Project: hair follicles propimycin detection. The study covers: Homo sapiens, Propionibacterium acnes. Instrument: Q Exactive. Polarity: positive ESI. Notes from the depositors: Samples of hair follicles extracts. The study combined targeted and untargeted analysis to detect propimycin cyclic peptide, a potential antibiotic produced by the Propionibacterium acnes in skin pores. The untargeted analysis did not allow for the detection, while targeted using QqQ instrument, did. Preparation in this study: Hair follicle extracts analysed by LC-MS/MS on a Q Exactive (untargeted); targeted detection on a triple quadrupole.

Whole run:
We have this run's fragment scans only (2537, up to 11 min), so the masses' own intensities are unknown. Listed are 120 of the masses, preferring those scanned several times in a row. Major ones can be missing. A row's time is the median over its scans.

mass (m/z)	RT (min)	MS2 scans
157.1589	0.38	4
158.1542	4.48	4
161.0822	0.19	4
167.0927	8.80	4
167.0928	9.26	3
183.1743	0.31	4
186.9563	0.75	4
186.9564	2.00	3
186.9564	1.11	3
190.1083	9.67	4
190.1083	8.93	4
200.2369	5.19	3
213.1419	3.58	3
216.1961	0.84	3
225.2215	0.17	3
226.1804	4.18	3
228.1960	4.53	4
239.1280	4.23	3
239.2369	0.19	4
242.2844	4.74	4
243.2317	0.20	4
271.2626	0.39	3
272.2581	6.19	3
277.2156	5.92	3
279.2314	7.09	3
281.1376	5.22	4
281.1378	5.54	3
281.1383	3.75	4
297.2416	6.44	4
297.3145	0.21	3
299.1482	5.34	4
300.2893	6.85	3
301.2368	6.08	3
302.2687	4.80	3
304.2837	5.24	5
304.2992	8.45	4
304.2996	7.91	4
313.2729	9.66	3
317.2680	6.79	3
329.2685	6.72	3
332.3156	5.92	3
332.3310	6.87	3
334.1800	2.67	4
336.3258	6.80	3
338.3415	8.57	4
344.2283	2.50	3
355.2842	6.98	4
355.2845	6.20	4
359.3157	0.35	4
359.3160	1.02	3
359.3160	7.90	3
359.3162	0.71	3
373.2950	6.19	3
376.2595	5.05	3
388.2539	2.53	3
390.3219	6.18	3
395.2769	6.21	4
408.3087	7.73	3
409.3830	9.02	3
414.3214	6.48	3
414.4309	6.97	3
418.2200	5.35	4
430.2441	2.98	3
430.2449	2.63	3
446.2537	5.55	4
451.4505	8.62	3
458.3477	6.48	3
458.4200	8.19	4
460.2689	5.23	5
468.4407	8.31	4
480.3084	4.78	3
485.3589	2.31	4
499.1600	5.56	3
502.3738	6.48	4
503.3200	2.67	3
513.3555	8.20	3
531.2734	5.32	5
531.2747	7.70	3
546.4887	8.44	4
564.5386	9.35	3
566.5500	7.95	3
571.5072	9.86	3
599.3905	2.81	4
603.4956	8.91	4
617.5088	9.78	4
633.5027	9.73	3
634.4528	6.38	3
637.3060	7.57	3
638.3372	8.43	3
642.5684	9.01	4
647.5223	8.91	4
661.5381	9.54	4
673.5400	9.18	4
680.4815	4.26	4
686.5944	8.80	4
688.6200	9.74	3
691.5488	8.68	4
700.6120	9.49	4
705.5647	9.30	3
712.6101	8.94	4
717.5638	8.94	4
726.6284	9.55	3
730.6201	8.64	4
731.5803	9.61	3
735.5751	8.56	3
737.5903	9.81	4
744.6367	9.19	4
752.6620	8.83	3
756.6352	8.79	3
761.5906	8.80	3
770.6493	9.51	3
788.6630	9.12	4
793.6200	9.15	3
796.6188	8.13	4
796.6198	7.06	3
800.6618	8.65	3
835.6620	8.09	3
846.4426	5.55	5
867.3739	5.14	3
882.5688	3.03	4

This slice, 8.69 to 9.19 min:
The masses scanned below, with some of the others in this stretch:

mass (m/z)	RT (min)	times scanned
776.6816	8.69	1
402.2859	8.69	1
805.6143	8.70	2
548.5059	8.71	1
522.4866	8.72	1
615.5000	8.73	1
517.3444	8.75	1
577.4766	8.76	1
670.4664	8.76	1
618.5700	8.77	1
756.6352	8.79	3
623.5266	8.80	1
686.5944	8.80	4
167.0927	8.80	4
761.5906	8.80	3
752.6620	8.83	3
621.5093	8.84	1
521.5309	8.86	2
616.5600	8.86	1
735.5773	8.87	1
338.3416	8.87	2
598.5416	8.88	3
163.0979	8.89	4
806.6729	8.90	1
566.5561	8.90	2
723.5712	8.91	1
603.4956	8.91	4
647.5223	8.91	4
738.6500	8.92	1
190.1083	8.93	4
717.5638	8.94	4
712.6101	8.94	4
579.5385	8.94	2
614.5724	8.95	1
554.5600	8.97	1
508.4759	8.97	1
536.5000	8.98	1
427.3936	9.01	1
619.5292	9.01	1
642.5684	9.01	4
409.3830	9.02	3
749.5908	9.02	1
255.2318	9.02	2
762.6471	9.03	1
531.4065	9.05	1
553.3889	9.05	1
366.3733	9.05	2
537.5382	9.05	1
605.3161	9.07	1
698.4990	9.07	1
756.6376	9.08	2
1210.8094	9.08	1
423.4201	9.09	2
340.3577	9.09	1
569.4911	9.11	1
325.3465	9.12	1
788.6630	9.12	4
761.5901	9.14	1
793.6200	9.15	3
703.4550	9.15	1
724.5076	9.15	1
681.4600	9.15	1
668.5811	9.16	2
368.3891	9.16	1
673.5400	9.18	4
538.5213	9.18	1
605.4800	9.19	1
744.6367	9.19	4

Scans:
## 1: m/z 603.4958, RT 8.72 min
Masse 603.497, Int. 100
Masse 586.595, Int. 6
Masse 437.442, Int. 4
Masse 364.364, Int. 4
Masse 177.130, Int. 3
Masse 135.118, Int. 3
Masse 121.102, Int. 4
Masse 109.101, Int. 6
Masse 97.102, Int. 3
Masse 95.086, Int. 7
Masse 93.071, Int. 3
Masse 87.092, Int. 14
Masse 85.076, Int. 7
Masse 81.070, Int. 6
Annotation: Tentative composition C36H68NaO5+. A better scan would help confirm this.

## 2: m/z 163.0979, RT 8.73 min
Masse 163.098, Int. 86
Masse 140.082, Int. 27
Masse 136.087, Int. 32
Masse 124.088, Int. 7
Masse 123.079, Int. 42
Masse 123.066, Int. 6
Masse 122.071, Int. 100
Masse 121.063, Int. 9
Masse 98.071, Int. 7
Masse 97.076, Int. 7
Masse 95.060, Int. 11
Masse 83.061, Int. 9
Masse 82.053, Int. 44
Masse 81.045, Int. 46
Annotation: The ion is C8H11N4+.
Assigned peaks:
- 163.098 precursor
- 136.087 C7H10N3+ (HCN lost)
- 124.088 C6H10N3+ (C2HN lost)
- 123.079 C6H9N3+•
- 123.066 C5H7N4+ (C3H4 lost)
- 122.071 C6H8N3+ (C2H3N lost)
- 98.071 C4H8N3+ (C4H3N lost)
- 97.076 C5H9N2+ (C3H2N2 lost)
- 95.060 C5H7N2+ (C3H4N2 lost)
- 83.061 C4H7N2+ (C4H4N2 lost)
- 81.045 C4H5N2+ (C4H6N2 lost)

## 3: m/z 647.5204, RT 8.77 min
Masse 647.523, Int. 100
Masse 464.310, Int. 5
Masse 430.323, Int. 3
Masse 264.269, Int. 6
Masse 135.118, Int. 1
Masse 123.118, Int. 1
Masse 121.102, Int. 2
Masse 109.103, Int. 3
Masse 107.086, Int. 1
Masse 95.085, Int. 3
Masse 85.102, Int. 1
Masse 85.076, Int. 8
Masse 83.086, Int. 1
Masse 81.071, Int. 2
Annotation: By mass alone: 107.086 C8H11+, 95.085 C7H11+, 85.102 C6H13+, 85.076 C4H9N2+, 83.086 C6H11+, 81.071 C6H9+.

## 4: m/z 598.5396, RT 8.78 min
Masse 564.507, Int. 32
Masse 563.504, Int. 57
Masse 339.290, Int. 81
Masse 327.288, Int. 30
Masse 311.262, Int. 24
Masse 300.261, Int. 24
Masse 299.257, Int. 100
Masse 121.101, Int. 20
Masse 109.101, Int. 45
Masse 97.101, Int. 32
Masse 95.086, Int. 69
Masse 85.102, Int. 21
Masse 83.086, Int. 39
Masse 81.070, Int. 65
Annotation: The ion is C36H72NO5+.
Assigned peaks:
- 563.504 C36H67O4+ (H2O + NH3 lost)
- 339.290 C21H39O3+
- 327.288 C20H39O3+
- 311.262 C22H33N+•
- 299.257 C18H35O3+
- 109.101 C8H13+
- 97.101 C7H13+
- 95.086 C7H11+
- 85.102 C6H13+
- 83.086 C6H11+
- 81.070 C6H9+

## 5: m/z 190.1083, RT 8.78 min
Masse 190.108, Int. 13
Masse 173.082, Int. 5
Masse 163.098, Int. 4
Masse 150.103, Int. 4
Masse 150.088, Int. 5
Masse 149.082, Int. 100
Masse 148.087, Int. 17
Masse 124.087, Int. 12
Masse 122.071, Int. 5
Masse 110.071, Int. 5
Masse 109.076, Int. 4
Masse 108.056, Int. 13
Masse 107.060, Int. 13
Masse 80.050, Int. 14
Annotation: The ion is C9H12N5+.
Assigned peaks:
- 190.108 precursor
- 173.082 C9H9N4+ (NH3 lost)
- 149.082 C7H9N4+ (C2H3N lost)
- 148.087 C8H10N3+ (CH2N2 lost)
- 124.087 C6H10N3+ (C3H2N2 lost)
- 122.071 C6H8N3+ (C3H4N2 lost)
- 110.071 C5H8N3+ (C4H4N2 lost)
- 109.076 C6H9N2+ (C3H3N3 lost)
- 108.056 C5H6N3+ (C4H6N2 lost)
- 107.060 C6H7N2+ (C3H5N3 lost)
- 80.050 C5H6N+ (C4H6N4 lost)

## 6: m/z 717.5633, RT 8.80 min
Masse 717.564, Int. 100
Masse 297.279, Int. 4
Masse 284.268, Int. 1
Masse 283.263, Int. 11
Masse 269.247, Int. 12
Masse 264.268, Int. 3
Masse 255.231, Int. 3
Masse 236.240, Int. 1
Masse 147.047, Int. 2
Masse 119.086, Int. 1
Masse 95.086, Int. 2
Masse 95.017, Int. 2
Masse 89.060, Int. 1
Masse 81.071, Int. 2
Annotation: By mass alone: 119.086 C9H11+, 95.086 C7H11+, 89.060 C4H9O2+, 81.071 C6H9+.

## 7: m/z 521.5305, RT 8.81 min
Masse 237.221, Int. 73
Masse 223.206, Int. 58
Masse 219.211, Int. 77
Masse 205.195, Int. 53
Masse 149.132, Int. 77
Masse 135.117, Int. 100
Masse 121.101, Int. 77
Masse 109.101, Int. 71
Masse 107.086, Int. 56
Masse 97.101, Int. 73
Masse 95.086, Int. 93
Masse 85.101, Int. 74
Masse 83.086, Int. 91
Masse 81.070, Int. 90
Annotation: Ranked ion formulas (unconfirmed): C35H69O2+, score 0.60. Assuming C35H69O2+: assigned product ions: 237.221 C16H29O+, 223.206 C15H27O+, 219.211 C16H27+, 205.195 C15H25+, 149.132 C11H17+, 109.101 C8H13+, 107.086 C8H11+, 97.101 C7H13+, 95.086 C7H11+, 85.101 C6H13+, 83.086 C6H11+, 81.070 C6H9+.

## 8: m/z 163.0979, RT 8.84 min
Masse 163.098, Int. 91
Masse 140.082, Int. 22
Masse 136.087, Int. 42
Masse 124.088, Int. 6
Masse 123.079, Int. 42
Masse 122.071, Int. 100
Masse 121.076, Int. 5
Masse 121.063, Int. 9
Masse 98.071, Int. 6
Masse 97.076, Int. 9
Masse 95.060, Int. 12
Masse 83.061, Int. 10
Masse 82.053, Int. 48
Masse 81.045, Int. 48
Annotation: The ion is C8H11N4+.
Assigned peaks:
- 163.098 precursor
- 136.087 C7H10N3+ (HCN lost)
- 123.079 C6H9N3+•
- 122.071 C6H8N3+ (C2H3N lost)
- 121.076 C7H9N2+ (CH2N2 lost)
- 98.071 C4H8N3+ (C4H3N lost)
- 97.076 C5H9N2+ (C3H2N2 lost)
- 95.060 C5H7N2+ (C3H4N2 lost)
- 83.061 C4H7N2+ (C4H4N2 lost)
- 81.045 C4H5N2+ (C4H6N2 lost)

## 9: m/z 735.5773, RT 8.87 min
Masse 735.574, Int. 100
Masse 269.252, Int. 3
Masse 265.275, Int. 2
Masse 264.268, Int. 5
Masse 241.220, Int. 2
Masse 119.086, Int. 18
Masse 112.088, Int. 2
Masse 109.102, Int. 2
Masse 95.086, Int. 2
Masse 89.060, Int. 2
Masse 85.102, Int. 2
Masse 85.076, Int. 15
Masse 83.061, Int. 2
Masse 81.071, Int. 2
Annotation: By mass alone: 119.086 C9H11+, 95.086 C7H11+, 89.060 C4H9O2+, 85.102 C6H13+, 85.076 C4H9N2+, 83.061 C4H7N2+, 81.071 C6H9+.

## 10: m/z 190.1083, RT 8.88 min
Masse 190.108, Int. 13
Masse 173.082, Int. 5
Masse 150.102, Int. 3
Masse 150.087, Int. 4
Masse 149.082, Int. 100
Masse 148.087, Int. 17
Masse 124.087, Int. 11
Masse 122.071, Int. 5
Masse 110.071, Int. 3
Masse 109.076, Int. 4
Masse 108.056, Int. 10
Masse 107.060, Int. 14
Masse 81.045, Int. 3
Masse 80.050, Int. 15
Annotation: The ion is C9H12N5+.
Assigned peaks:
- 190.108 precursor
- 173.082 C9H9N4+ (NH3 lost)
- 149.082 C7H9N4+ (C2H3N lost)
- 148.087 C8H10N3+ (CH2N2 lost)
- 124.087 C6H10N3+ (C3H2N2 lost)
- 122.071 C6H8N3+ (C3H4N2 lost)
- 108.056 C5H6N3+ (C4H6N2 lost)
- 107.060 C6H7N2+ (C3H5N3 lost)
- 80.050 C5H6N+ (C4H6N4 lost)

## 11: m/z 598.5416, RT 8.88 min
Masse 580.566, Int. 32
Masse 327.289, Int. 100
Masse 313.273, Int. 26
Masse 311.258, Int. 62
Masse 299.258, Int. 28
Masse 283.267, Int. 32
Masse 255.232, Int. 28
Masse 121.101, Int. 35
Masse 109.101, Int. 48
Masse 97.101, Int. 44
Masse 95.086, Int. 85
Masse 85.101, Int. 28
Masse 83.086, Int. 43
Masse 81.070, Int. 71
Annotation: Lipid: DG 16:1_17:0 (C36H68O5, [M+NH4]+).
Assigned peaks:
- 327.289 C20H39O3+
- 313.273 C19H37O3+
- 311.258 C19H35O3+
- 299.258 C18H35O3+
- 255.232 C16H31O2+
- 109.101 C8H13+
- 97.101 C7H13+
- 95.086 C7H11+
- 85.101 C6H13+
- 83.086 C6H11+
- 81.070 C6H9+

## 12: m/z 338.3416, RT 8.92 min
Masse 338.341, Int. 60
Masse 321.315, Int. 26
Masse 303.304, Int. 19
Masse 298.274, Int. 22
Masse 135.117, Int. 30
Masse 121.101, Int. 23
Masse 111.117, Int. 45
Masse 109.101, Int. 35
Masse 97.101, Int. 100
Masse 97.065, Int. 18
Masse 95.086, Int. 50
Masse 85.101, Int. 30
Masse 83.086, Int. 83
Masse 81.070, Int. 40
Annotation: The ion is C22H44NO+.
Assigned peaks:
- 338.341 precursor
- 321.315 C22H41O+ (NH3 lost)
- 303.304 C22H39+ (H2O + NH3 lost)
- 111.117 C8H15+
- 109.101 C8H13+
- 97.101 C7H13+
- 97.065 C6H9O+
- 95.086 C7H11+
- 85.101 C6H13+
- 83.086 C6H11+
- 81.070 C6H9+

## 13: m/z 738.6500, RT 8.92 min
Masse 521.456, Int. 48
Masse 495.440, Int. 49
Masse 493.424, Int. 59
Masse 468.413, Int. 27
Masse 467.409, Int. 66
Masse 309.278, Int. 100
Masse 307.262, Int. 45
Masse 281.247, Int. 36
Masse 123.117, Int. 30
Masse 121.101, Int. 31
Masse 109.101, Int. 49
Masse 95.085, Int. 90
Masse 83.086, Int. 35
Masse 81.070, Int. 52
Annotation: By mass alone: 109.101 C8H13+, 95.085 C7H11+, 83.086 C6H11+, 81.070 C6H9+.

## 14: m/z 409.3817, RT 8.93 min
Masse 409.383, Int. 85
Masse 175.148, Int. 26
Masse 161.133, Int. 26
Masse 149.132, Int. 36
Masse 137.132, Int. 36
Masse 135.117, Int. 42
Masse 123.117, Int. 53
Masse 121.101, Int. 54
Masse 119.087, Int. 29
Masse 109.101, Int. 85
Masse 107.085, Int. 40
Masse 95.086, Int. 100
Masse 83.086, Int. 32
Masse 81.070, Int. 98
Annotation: The ion is C30H49+.
Assigned peaks:
- 409.383 precursor
- 175.148 C13H19+
- 161.133 C12H17+
- 149.132 C11H17+
- 137.132 C10H17+
- 109.101 C8H13+
- 107.085 C8H11+
- 95.086 C7H11+
- 83.086 C6H11+
- 81.070 C6H9+

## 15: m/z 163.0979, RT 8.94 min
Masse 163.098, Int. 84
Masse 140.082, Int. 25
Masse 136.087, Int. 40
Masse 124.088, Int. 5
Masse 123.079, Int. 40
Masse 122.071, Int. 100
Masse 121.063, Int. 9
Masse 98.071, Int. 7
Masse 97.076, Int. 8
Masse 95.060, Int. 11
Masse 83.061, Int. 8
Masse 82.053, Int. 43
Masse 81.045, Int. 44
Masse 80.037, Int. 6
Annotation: The ion is C8H11N4+.
Assigned peaks:
- 163.098 precursor
- 136.087 C7H10N3+ (HCN lost)
- 123.079 C6H9N3+•
- 122.071 C6H8N3+ (C2H3N lost)
- 98.071 C4H8N3+ (C4H3N lost)
- 97.076 C5H9N2+ (C3H2N2 lost)
- 95.060 C5H7N2+ (C3H4N2 lost)
- 83.061 C4H7N2+ (C4H4N2 lost)
- 81.045 C4H5N2+ (C4H6N2 lost)

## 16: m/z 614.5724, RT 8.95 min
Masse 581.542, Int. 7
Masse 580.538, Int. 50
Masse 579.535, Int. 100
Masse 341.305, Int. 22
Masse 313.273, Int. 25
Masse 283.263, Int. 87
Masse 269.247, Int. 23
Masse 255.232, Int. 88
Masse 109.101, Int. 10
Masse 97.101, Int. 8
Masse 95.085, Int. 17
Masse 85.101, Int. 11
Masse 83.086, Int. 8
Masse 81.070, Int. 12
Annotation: Lipid: DG 16:0_18:0 (C37H72O5, [M+NH4]+).
Assigned peaks:
- 579.535 C37H71O4+ (H2O + NH3 lost)
- 341.305 C21H41O3+
- 313.273 C19H37O3+
- 283.263 C18H35O2+
- 269.247 C17H33O2+
- 255.232 C16H31O2+
- 109.101 C8H13+
- 97.101 C7H13+
- 95.085 C7H11+
- 85.101 C6H13+
- 83.086 C6H11+
- 81.070 C6H9+

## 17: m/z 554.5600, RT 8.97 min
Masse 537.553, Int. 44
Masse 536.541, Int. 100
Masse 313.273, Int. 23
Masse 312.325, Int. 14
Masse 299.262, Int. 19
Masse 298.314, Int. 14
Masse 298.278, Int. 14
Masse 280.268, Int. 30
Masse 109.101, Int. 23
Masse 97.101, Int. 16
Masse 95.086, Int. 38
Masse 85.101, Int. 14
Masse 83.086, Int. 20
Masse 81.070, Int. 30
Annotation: By mass alone: 109.101 C8H13+, 97.101 C7H13+, 95.086 C7H11+, 85.101 C6H13+, 83.086 C6H11+, 81.070 C6H9+.

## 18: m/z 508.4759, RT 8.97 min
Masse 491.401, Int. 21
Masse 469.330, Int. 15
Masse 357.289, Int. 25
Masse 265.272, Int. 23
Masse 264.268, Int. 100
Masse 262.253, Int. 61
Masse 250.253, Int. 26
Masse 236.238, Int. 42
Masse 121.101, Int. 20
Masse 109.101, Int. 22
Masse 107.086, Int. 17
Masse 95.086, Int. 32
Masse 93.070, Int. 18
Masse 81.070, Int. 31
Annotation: A weak lead: Cer 32:2;O2, C32H61NO3, [M+H]+.
Assigned peaks:
- 264.268 C18H34N+
- 262.253 C18H32N+
- 250.253 C17H32N+
- 236.238 C16H30N+
- 109.101 C8H13+
- 107.086 C8H11+
- 95.086 C7H11+
- 93.070 C7H9+
- 81.070 C6H9+

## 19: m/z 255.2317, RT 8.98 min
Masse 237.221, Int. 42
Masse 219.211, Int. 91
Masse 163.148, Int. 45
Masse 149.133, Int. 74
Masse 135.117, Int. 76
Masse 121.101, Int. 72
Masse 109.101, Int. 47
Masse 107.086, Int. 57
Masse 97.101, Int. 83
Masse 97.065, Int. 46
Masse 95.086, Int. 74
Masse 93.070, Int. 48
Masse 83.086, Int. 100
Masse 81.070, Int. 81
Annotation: The ion is C16H31O2+. Likely class: Fatty Acyls.
Assigned peaks:
- 237.221 C16H29O+ (H2O lost)
- 219.211 C16H27+ (2 H2O lost)
- 109.101 C8H13+ (C8H18O2 lost)
- 107.086 C8H11+
- 97.101 C7H13+ (C9H18O2 lost)
- 97.065 C6H9O+ (C10H22O lost)
- 95.086 C7H11+ (C9H20O2 lost)
- 93.070 C7H9+
- 83.086 C6H11+ (C10H20O2 lost)
- 81.070 C6H9+ (C10H22O2 lost)

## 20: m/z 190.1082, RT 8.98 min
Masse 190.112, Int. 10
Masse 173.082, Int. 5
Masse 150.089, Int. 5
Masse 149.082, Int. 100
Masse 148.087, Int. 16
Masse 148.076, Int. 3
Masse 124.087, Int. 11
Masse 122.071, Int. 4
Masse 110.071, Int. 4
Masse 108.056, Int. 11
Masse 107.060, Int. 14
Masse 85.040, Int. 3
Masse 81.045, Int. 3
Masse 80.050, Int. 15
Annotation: The ion is C9H12N5+.
Assigned peaks:
- 173.082 C9H9N4+ (NH3 lost)
- 149.082 C7H9N4+ (C2H3N lost)
- 148.087 C8H10N3+ (CH2N2 lost)
- 124.087 C6H10N3+ (C3H2N2 lost)
- 122.071 C6H8N3+ (C3H4N2 lost)
- 108.056 C5H6N3+ (C4H6N2 lost)
- 107.060 C6H7N2+ (C3H5N3 lost)
- 80.050 C5H6N+ (C4H6N4 lost)

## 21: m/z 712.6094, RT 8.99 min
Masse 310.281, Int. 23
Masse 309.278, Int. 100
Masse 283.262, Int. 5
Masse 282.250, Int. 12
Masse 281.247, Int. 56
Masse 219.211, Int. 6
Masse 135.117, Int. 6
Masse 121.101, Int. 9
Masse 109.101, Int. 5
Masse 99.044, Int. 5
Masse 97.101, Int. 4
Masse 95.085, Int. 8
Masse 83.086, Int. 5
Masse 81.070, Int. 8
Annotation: By mass alone: 95.085 C7H11+, 83.086 C6H11+, 81.070 C6H9+.

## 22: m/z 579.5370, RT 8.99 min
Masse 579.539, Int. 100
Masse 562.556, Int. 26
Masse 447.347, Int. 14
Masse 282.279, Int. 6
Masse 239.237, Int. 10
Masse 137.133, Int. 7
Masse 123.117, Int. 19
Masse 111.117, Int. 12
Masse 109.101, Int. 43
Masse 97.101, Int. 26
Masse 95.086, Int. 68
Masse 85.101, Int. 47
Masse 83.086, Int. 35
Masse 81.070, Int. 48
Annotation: By mass alone: 137.133 C10H17+, 111.117 C8H15+, 109.101 C8H13+, 97.101 C7H13+, 95.086 C7H11+, 85.101 C6H13+, 83.086 C6H11+, 81.070 C6H9+. Ranked ion formulas (unconfirmed): C37H71O4+, score 0.20.

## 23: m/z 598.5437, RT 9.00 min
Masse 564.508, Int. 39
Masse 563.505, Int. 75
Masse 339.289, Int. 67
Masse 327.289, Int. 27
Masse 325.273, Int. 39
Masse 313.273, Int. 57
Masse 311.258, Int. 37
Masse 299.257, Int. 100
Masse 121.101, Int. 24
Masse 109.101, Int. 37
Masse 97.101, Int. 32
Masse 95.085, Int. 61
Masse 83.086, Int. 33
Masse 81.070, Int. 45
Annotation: [M+NH4]+ of DG 33:1, C36H68O5 (rule-based lipid annotation). Only the total of carbons and double bonds is known.
Assigned peaks:
- 563.505 C36H67O4+ (H2O + NH3 lost)
- 339.289 C21H39O3+
- 327.289 C20H39O3+
- 325.273 C20H37O3+
- 313.273 C19H37O3+
- 311.258 C19H35O3+
- 299.257 C18H35O3+
- 109.101 C8H13+
- 97.101 C7H13+
- 95.085 C7H11+
- 83.086 C6H11+
- 81.070 C6H9+

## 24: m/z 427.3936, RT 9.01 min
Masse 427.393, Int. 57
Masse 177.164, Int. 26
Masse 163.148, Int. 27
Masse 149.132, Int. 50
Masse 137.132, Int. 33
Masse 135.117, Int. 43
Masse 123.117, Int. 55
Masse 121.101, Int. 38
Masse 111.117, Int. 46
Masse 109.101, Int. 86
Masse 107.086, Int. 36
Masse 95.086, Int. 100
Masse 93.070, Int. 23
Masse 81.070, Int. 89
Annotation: Likely formula C30H50O ([M+H]+, ion C30H51O+).
Assigned peaks:
- 427.393 precursor
- 177.164 C13H21+
- 163.148 C12H19+
- 149.132 C11H17+
- 137.132 C10H17+
- 111.117 C8H15+
- 109.101 C8H13+
- 107.086 C8H11+
- 95.086 C7H11+
- 93.070 C7H9+
- 81.070 C6H9+
Ranked candidates for C30H50O [M+H]+:
- Friedelin, CC1C(=O)CCC2C1(C)CCC1C2(C)CCC2(C)C3CC(C)(C)CCC3(C)CCC12C (48%)
- Germanicol, CC1(C)C=C2C3CCC4C5(C)CCC(O)C(C)(C)C5CCC4(C)C3(C)CCC2(C)CC1 (8%)
- CC1C(=O)CCC2C1(C)CCC1(C)C3(C)CCC4(C)CCC(C)(C)CC4C3CCC21C (5%)
- CC1CC(C)(C)CC2C1CCC1(C)C3CCC4(C)C(C)C(=O)CCC4C3(C)CCC21C (3%)
- something else (36%)

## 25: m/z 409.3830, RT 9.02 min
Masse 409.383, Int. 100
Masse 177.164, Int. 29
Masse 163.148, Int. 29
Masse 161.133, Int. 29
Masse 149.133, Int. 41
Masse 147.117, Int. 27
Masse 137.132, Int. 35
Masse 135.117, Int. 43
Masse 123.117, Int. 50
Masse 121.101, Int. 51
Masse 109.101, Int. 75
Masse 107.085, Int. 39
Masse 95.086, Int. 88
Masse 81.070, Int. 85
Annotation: Appears at about the same time as scan 24, and together they fit one molecule, C30H50O, as [M+H]+ there and [M+H-H2O]+ here. That would make the ion C30H49+.
Assigned peaks:
- 409.383 precursor
- 177.164 C13H21+
- 163.148 C12H19+
- 161.133 C12H17+
- 149.133 C11H17+
- 147.117 C11H15+
- 137.132 C10H17+
- 109.101 C8H13+
- 107.085 C8H11+
- 95.086 C7H11+
- 81.070 C6H9+

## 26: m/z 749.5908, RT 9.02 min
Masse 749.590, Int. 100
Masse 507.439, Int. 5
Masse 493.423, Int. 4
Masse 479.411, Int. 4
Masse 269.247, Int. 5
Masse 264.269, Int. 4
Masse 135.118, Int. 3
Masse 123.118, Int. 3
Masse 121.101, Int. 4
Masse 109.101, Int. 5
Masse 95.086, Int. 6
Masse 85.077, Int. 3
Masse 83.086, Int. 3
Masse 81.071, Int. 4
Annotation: By mass alone: 109.101 C8H13+, 95.086 C7H11+, 85.077 C4H9N2+, 83.086 C6H11+, 81.071 C6H9+.

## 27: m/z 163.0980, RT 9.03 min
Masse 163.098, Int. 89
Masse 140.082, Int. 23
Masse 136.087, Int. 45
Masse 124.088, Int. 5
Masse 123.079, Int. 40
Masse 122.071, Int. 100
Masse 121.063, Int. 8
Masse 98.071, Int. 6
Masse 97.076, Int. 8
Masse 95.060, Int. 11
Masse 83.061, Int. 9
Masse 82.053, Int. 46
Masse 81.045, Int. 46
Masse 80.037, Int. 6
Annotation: The ion is C8H11N4+.
Assigned peaks:
- 163.098 precursor
- 136.087 C7H10N3+ (HCN lost)
- 123.079 C6H9N3+•
- 122.071 C6H8N3+ (C2H3N lost)
- 98.071 C4H8N3+ (C4H3N lost)
- 97.076 C5H9N2+ (C3H2N2 lost)
- 95.060 C5H7N2+ (C3H4N2 lost)
- 83.061 C4H7N2+ (C4H4N2 lost)
- 81.045 C4H5N2+ (C4H6N2 lost)

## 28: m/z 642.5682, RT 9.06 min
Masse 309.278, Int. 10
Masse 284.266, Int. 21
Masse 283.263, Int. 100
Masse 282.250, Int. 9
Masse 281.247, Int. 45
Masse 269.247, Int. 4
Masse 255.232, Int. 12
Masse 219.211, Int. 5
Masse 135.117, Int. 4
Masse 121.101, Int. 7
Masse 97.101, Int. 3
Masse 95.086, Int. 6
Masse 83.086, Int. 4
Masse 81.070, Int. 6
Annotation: Ranked ion formulas (unconfirmed): C38H76NO6+, score 0.53. The first would be C38H72O6 as [M+NH4]+. Assuming C38H76NO6+: assigned ions: 309.278 C20H37O2+, 283.263 C18H35O2+, 281.247 C18H33O2+, 269.247 C17H33O2+, 255.232 C16H31O2+, 219.211 C16H27+, 95.086 C7H11+, 83.086 C6H11+, 81.070 C6H9+.

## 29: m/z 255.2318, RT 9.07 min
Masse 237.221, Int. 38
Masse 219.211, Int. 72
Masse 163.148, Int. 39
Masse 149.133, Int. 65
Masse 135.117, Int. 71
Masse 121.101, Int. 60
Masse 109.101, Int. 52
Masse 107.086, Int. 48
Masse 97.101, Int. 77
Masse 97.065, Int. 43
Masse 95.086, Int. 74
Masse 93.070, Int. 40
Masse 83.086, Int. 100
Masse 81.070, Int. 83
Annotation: The ion is C16H31O2+.
Assigned peaks:
- 237.221 C16H29O+ (H2O lost)
- 219.211 C16H27+ (2 H2O lost)
- 109.101 C8H13+ (C8H18O2 lost)
- 107.086 C8H11+
- 97.101 C7H13+ (C9H18O2 lost)
- 97.065 C6H9O+ (C10H22O lost)
- 95.086 C7H11+ (C9H20O2 lost)
- 93.070 C7H9+
- 83.086 C6H11+ (C10H20O2 lost)
- 81.070 C6H9+ (C10H22O2 lost)

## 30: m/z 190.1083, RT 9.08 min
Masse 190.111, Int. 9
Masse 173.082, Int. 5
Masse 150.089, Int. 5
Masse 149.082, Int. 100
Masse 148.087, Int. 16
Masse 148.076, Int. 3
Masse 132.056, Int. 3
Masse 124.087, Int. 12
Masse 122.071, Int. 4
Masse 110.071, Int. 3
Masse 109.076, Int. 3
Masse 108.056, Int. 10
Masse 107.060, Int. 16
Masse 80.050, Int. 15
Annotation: The ion is C9H12N5+.
Assigned peaks:
- 173.082 C9H9N4+ (NH3 lost)
- 149.082 C7H9N4+ (C2H3N lost)
- 148.087 C8H10N3+ (CH2N2 lost)
- 124.087 C6H10N3+ (C3H2N2 lost)
- 108.056 C5H6N3+ (C4H6N2 lost)
- 107.060 C6H7N2+ (C3H5N3 lost)
- 80.050 C5H6N+ (C4H6N4 lost)

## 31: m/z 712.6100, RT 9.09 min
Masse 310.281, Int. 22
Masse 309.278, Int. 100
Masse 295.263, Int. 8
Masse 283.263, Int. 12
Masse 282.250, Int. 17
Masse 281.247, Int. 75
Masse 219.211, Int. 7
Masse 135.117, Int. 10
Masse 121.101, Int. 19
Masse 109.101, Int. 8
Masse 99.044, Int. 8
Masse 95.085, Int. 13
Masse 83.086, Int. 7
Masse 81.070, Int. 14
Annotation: Ranked ion formulas (unconfirmed): C42H82NO7+, score 0.70. The first would be C42H81NO7 as [M+H]+. Assuming C42H82NO7+: peaks explained: 309.278 C20H37O2+, 295.263 C19H35O2+, 283.263 C18H35O2+, 281.247 C18H33O2+, 219.211 C16H27+, 109.101 C8H13+, 99.044 C5H7O2+, 95.085 C7H11+, 83.086 C6H11+, 81.070 C6H9+.

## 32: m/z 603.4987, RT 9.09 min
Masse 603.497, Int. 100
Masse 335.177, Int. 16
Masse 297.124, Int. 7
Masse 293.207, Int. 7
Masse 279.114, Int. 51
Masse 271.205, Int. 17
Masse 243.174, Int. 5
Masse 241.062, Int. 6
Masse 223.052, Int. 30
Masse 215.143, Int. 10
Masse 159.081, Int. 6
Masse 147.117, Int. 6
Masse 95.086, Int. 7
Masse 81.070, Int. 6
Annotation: This mass peaks at the same time as that of scan 11, and the two masses fit one molecule, C36H68O5, as [M+NH4]+ there and [M+Na]+ here. So this ion is probably C36H68NaO5+.

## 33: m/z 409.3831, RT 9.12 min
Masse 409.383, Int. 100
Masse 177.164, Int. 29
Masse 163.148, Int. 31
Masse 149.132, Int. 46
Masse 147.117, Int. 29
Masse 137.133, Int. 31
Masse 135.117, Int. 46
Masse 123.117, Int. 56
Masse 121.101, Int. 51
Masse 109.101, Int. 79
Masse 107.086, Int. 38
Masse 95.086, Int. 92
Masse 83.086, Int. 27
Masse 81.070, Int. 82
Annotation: Comes out with scan 24, and the two masses fit one molecule, C30H50O, as [M+H]+ there and [M+H-H2O]+ here. So this ion is probably C30H49+.
Assigned peaks:
- 409.383 precursor
- 177.164 C13H21+
- 163.148 C12H19+
- 149.132 C11H17+
- 147.117 C11H15+
- 137.133 C10H17+
- 109.101 C8H13+
- 107.086 C8H11+
- 95.086 C7H11+
- 83.086 C6H11+
- 81.070 C6H9+

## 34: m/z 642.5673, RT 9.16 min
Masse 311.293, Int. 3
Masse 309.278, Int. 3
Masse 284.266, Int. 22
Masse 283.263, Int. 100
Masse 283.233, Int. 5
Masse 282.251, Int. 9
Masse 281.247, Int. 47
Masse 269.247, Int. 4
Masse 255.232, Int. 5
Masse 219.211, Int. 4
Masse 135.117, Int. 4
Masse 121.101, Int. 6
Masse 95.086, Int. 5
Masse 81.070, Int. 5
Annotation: Ranked ion formulas (unconfirmed): C38H76NO6+, score 0.61. The first would be C38H72O6 as [M+NH4]+. Assuming C38H76NO6+: fragment formulas: 283.263 C18H35O2+, 281.247 C18H33O2+, 269.247 C17H33O2+, 255.232 C16H31O2+, 219.211 C16H27+, 95.086 C7H11+, 81.070 C6H9+.

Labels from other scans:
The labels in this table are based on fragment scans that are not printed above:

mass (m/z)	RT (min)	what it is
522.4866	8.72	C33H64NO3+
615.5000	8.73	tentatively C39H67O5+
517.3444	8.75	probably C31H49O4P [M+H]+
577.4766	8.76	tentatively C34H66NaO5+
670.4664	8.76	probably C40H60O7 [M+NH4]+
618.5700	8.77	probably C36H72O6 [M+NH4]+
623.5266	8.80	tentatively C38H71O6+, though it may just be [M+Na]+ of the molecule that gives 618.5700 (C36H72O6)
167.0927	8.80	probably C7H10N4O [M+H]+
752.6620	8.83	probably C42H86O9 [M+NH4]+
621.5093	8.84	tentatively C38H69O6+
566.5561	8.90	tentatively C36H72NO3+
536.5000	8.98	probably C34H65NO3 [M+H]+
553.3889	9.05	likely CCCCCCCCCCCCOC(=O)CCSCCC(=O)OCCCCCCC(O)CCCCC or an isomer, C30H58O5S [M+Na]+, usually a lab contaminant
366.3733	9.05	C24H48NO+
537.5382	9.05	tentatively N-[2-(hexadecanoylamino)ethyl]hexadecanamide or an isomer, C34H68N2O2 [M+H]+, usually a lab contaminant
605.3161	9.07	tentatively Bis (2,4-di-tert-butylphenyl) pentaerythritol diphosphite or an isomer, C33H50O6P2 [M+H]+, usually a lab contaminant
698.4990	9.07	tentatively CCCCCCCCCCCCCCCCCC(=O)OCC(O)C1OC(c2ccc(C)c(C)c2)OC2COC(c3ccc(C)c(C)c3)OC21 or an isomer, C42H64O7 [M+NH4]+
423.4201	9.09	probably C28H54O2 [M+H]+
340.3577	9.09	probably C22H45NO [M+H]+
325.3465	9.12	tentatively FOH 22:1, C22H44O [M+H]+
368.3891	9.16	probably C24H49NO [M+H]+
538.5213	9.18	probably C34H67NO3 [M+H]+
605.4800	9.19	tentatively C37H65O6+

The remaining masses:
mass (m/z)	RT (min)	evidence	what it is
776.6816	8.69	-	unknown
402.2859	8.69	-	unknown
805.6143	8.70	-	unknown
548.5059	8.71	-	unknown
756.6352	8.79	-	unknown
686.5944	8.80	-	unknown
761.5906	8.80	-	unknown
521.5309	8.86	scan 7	unknown
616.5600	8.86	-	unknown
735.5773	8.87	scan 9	unknown
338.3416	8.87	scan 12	C22H44NO+
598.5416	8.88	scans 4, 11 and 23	DG 16:1_17:0, C36H68O5 [M+NH4]+
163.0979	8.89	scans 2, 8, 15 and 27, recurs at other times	C8H11N4+ (perhaps background, or a peak's tail)
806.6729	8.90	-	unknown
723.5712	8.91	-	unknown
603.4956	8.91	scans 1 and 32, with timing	probably [M+Na]+ of the molecule that gives 598.5416 (DG 16:1_17:0)
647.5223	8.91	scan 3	unknown
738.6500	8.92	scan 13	unknown
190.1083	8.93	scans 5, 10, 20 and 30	C9H12N5+
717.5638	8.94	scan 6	unknown
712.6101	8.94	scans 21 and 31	unknown
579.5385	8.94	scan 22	unknown
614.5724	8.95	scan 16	DG 16:0_18:0, C37H72O5 [M+NH4]+
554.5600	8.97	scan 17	unknown
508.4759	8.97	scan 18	tentatively Cer 32:2;O2, C32H61NO3 [M+H]+
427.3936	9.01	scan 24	probably C30H50O [M+H]+
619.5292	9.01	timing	probably [M+Na]+ of the molecule that gives 614.5724 (DG 16:0_18:0)
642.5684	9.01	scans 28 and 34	unknown
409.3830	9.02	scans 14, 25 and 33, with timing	probably [M+H-H2O]+ of the molecule that gives 427.3936 (C30H50O)
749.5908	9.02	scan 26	unknown
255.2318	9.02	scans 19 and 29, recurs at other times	C16H31O2+ (perhaps background, or a peak's tail)
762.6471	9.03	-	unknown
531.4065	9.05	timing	probably [M+H]+ of the molecule that gives 553.3889 (likely CCCCCCCCCCCCOC(=O)CCSCCC(=O)OCCCCCCC(O)CCCCC or an isomer), usually a lab contaminant
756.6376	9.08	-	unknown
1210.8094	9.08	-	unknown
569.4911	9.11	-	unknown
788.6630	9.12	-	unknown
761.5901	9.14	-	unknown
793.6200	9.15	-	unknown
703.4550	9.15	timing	probably [M+Na]+ of the molecule that gives 698.4990 (C42H64O7)
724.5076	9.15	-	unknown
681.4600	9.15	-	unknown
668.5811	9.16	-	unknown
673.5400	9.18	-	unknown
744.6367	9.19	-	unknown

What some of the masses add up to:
- At 8.88 min, 2 masses probably come from one molecule, DG 16:1_17:0 (C36H68O5): 598.5416 [M+NH4]+ and 603.4956 [M+Na]+.
- At 8.95 min, 2 masses probably come from one molecule, DG 16:0_18:0 (C37H72O5): 614.5724 [M+NH4]+ and 619.5292 [M+Na]+.
- At 9.01 min, 2 masses probably come from one molecule, C30H50O: 427.3936 [M+H]+ and 409.3830 [M+H-H2O]+.
- At 9.05 min, 2 masses probably come from one molecule, likely CCCCCCCCCCCCOC(=O)CCSCCC(=O)OCCCCCCC(O)CCCCC or an isomer (C30H58O5S), usually a lab contaminant: 553.3889 [M+Na]+ and 531.4065 [M+H]+.
- At 9.07 min, 2 masses probably come from one molecule, tentatively CCCCCCCCCCCCCCCCCC(=O)OCC(O)C1OC(c2ccc(C)c(C)c2)OC2COC(c3ccc(C)c(C)c3)OC21 or an isomer (C42H64O7): 698.4990 [M+NH4]+ and 703.4550 [M+Na]+.